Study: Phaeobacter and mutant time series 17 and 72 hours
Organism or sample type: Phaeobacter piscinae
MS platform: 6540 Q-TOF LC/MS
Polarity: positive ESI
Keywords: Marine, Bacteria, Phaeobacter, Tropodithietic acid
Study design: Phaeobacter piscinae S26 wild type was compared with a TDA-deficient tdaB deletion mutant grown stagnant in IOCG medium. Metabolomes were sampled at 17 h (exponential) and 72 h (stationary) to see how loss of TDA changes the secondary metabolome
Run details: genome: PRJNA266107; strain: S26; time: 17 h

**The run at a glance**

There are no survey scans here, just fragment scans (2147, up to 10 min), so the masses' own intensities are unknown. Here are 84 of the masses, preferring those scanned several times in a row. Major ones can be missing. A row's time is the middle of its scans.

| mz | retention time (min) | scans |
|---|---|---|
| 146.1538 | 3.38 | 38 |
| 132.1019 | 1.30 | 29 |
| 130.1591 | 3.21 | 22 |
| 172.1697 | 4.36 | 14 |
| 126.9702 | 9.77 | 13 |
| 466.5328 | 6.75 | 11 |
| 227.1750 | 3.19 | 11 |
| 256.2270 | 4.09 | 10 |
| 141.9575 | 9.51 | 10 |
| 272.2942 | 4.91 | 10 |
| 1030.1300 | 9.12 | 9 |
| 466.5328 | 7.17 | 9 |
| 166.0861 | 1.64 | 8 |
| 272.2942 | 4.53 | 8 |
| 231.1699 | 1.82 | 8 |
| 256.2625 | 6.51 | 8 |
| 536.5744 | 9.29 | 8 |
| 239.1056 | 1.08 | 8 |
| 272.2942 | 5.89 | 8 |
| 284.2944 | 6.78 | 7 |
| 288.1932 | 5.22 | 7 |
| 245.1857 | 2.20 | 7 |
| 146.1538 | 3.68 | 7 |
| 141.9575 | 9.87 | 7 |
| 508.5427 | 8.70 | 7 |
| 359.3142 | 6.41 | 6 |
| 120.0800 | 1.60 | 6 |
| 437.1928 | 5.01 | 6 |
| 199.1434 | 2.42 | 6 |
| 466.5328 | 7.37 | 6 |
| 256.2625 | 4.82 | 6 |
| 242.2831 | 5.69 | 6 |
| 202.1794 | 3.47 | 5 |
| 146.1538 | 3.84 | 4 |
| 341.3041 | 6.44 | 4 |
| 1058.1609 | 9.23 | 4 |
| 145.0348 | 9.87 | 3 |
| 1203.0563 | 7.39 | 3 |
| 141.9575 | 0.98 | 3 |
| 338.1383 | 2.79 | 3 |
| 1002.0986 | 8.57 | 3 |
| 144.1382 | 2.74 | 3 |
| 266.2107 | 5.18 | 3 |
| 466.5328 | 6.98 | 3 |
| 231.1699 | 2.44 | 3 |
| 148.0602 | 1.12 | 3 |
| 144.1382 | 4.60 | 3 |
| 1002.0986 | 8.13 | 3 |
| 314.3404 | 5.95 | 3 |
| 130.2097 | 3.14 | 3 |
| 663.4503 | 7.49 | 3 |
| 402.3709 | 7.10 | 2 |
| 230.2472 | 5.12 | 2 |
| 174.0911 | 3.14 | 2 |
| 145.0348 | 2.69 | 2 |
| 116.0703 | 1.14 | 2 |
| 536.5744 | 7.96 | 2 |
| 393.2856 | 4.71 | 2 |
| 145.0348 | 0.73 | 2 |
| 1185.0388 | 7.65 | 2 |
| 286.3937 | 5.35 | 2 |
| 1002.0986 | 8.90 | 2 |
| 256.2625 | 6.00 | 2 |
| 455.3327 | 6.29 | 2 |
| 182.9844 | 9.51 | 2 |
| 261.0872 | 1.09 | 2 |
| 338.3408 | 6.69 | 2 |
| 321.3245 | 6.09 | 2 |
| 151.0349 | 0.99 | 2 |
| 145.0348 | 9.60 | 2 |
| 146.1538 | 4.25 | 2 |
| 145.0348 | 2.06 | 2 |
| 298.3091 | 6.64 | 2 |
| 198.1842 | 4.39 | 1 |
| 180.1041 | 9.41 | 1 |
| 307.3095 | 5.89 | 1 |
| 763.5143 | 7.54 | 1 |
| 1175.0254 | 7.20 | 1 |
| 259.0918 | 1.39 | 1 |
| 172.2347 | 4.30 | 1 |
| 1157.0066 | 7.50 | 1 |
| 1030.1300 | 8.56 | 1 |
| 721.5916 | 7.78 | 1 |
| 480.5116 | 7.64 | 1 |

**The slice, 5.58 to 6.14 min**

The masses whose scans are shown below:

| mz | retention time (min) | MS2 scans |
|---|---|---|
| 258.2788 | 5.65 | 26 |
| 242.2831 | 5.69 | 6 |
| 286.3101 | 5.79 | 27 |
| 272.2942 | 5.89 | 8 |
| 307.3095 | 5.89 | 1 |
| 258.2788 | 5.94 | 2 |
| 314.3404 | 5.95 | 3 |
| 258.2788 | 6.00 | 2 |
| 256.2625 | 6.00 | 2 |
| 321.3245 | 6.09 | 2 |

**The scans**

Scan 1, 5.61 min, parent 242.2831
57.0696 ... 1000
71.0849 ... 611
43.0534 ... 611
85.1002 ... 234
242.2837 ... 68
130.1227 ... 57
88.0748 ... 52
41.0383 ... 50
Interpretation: Composition C16H36N+; not identified further. Class: Organonitrogen compounds.
Fragment ions: m/z 41.0383 C3H5+; m/z 43.0534 C3H7+; m/z 57.0696 C4H9+; m/z 71.0849 C5H11+; m/z 85.1002 C6H13+; m/z 242.2837 C16H36N+ precursor

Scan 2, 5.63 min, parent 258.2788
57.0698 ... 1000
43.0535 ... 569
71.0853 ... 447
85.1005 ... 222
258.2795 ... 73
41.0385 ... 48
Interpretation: Composition C16H36NO+; not identified further.
Fragment ions: m/z 41.0385 C3H5+; m/z 43.0535 C3H7+; m/z 57.0698 C4H9+; m/z 71.0853 C5H11+; m/z 85.1005 C6H13+; m/z 258.2795 C16H36NO+ precursor

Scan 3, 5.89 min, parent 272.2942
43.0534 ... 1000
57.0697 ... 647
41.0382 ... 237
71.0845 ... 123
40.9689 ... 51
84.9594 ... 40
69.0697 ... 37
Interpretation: Composition C17H38NO+; not identified further.
Fragment ions: m/z 41.0382 C3H5+; m/z 43.0534 C3H7+; m/z 57.0697 C4H9+; m/z 71.0845 C5H11+

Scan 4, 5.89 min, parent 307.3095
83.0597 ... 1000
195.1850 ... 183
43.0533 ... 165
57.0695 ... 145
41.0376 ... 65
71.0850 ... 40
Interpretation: Composition C20H39N2+; not identified further.
Fragment ions: m/z 41.0376 C3H5+; m/z 43.0533 C3H7+; m/z 57.0695 C4H9+; m/z 83.0597 C4H7N2+; m/z 195.1850 C12H23N2+

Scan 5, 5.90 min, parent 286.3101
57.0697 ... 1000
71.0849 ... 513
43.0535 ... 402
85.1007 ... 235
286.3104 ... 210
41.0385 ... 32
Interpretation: Composition C18H40NO+; not identified further.
Fragment ions: m/z 43.0535 C3H7+; m/z 57.0697 C4H9+; m/z 71.0849 C5H11+; m/z 85.1007 C6H13+; m/z 286.3104 C18H40NO+ precursor

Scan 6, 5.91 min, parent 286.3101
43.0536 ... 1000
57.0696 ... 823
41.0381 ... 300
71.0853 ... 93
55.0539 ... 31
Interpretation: Composition C18H40NO+; not identified further.
Fragment ions: m/z 41.0381 C3H5+; m/z 43.0536 C3H7+; m/z 57.0696 C4H9+; m/z 71.0853 C5H11+

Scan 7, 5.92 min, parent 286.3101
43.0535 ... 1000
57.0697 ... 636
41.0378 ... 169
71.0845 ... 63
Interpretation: Composition C18H40NO+; not identified further.
Fragment ions: m/z 41.0378 C3H5+; m/z 43.0535 C3H7+; m/z 57.0697 C4H9+; m/z 71.0845 C5H11+

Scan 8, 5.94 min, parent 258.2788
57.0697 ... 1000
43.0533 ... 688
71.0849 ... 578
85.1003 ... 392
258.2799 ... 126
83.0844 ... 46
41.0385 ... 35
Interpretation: Composition C16H36NO+; not identified further.
Fragment ions: m/z 43.0533 C3H7+; m/z 57.0697 C4H9+; m/z 71.0849 C5H11+; m/z 83.0844 C6H11+; m/z 85.1003 C6H13+; m/z 258.2799 C16H36NO+ precursor

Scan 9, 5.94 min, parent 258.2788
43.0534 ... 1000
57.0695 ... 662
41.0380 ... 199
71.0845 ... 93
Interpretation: Composition C16H36NO+; not identified further.
Fragment ions: m/z 41.0380 C3H5+; m/z 43.0534 C3H7+; m/z 57.0695 C4H9+; m/z 71.0845 C5H11+

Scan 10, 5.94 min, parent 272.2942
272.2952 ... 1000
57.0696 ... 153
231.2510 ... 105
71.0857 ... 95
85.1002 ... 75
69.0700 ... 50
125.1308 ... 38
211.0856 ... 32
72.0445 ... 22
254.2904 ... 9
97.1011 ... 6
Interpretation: Composition C17H38NO+; not identified further.
Fragment ions: m/z 57.0696 C4H9+; m/z 69.0700 C5H9+; m/z 71.0857 C5H11+; m/z 85.1002 C6H13+; m/z 97.1011 C7H13+; m/z 272.2952 C17H38NO+ precursor

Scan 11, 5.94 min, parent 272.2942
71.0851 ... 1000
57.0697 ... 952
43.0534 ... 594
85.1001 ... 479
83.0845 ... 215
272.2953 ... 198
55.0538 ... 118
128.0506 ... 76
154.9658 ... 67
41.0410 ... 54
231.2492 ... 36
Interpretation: Composition C17H38NO+; not identified further.
Fragment ions: m/z 43.0534 C3H7+; m/z 55.0538 C4H7+; m/z 57.0697 C4H9+; m/z 71.0851 C5H11+; m/z 83.0845 C6H11+; m/z 85.1001 C6H13+; m/z 272.2953 C17H38NO+ precursor

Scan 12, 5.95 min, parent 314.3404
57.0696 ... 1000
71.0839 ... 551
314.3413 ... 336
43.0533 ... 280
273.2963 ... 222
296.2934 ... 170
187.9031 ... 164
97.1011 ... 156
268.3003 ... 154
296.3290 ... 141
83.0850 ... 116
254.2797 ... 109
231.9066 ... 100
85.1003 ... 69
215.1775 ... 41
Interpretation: Composition C20H44NO+; not identified further.
Fragment ions: m/z 43.0533 C3H7+; m/z 57.0696 C4H9+; m/z 83.0850 C6H11+; m/z 85.1003 C6H13+; m/z 97.1011 C7H13+; m/z 268.3003 C18H38N+ loss of C2H6O; m/z 296.3290 C20H42N+ loss of H2O; m/z 314.3413 C20H44NO+ precursor

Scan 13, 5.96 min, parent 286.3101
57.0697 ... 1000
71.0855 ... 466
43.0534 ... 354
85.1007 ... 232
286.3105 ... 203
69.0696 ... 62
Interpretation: Composition C18H40NO+; not identified further.
Fragment ions: m/z 43.0534 C3H7+; m/z 57.0697 C4H9+; m/z 69.0696 C5H9+; m/z 71.0855 C5H11+; m/z 85.1007 C6H13+; m/z 286.3105 C18H40NO+ precursor

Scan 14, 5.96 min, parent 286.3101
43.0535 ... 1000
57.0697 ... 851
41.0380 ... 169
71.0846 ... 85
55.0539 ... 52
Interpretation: Composition C18H40NO+; not identified further.
Fragment ions: m/z 41.0380 C3H5+; m/z 43.0535 C3H7+; m/z 55.0539 C4H7+; m/z 57.0697 C4H9+; m/z 71.0846 C5H11+

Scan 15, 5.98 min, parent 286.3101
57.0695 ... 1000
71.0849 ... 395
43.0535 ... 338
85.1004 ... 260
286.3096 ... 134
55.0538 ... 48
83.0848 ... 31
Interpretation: Composition C18H40NO+; not identified further.
Fragment ions: m/z 43.0535 C3H7+; m/z 55.0538 C4H7+; m/z 57.0695 C4H9+; m/z 71.0849 C5H11+; m/z 85.1004 C6H13+; m/z 286.3096 C18H40NO+ precursor

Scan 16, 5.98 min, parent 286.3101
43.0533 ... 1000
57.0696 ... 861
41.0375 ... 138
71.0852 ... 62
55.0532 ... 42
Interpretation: Composition C18H40NO+; not identified further.
Fragment ions: m/z 41.0375 C3H5+; m/z 43.0533 C3H7+; m/z 55.0532 C4H7+; m/z 57.0696 C4H9+; m/z 71.0852 C5H11+

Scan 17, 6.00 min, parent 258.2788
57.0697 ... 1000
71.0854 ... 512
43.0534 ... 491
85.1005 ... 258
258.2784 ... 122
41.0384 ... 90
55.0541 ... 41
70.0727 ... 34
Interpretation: Composition C16H36NO+; not identified further.
Fragment ions: m/z 41.0384 C3H5+; m/z 43.0534 C3H7+; m/z 55.0541 C4H7+; m/z 57.0697 C4H9+; m/z 71.0854 C5H11+; m/z 85.1005 C6H13+; m/z 258.2784 C16H36NO+ precursor

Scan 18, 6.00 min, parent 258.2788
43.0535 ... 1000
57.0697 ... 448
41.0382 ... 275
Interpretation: Composition C16H36NO+; not identified further.
Fragment ions: m/z 41.0382 C3H5+; m/z 43.0535 C3H7+; m/z 57.0697 C4H9+

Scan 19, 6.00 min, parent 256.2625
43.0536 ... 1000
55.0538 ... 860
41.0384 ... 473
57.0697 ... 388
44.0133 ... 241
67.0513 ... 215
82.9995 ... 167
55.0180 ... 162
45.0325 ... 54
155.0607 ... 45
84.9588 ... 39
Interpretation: C16H34NO+; most likely C16H33NO as [M+H]+. No structure assigned.
Fragment ions: m/z 41.0384 C3H5+; m/z 43.0536 C3H7+; m/z 44.0133 CH2NO+; m/z 45.0325 C2H5O+; m/z 55.0180 C3H3O+; m/z 55.0538 C4H7+; m/z 57.0697 C4H9+

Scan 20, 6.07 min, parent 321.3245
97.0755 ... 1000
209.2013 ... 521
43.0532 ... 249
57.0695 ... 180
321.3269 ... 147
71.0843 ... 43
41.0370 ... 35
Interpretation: C21H41N2+; most likely C21H41N2 as [M]+. No structure assigned. Class: Azoles.
Fragment ions: m/z 43.0532 C3H7+; m/z 57.0695 C4H9+; m/z 71.0843 C5H11+; m/z 97.0755 C5H9N2+; m/z 209.2013 C13H25N2+; m/z 321.3269 C21H41N2+ precursor
Chance of each structure for C21H41N2 [M]+: 2-ethyl-1,3-dioctylimidazol-1-ium, CCCCCCCCn1cc[n+](CCCCCCCC)c1CC 17%; other 83%

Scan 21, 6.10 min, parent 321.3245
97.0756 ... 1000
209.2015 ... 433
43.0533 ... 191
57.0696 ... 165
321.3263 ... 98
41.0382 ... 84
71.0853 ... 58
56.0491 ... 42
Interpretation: C21H41N2+; most likely C21H41N2 as [M]+. No structure assigned. Class: Azoles.
Fragment ions: m/z 41.0382 C3H5+; m/z 43.0533 C3H7+; m/z 56.0491 C3H6N+; m/z 57.0696 C4H9+; m/z 71.0853 C5H11+; m/z 97.0756 C5H9N2+; m/z 209.2015 C13H25N2+; m/z 321.3263 C21H41N2+ precursor
Chance of each structure for C21H41N2 [M]+: 2-ethyl-1,3-dioctylimidazol-1-ium, CCCCCCCCn1cc[n+](CCCCCCCC)c1CC 17%; other 83%

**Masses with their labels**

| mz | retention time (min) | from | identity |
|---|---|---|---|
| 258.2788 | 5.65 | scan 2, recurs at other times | C16H36NO+ (perhaps background, or a peak's tail) |
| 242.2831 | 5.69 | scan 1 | C16H36N+ |
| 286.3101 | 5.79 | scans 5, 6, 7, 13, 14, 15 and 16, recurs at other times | C18H40NO+ (perhaps background, or a peak's tail) |
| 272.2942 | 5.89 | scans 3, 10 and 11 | C17H38NO+ |
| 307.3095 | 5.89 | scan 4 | C20H39N2+ |
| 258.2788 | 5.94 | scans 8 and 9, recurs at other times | C16H36NO+ (perhaps background, or a peak's tail) |
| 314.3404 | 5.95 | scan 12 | C20H44NO+ |
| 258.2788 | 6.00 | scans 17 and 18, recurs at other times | C16H36NO+ (perhaps background, or a peak's tail) |
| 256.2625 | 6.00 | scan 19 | probably C16H33NO [M+H]+ |
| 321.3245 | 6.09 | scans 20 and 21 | probably C21H41N2 [M]+ |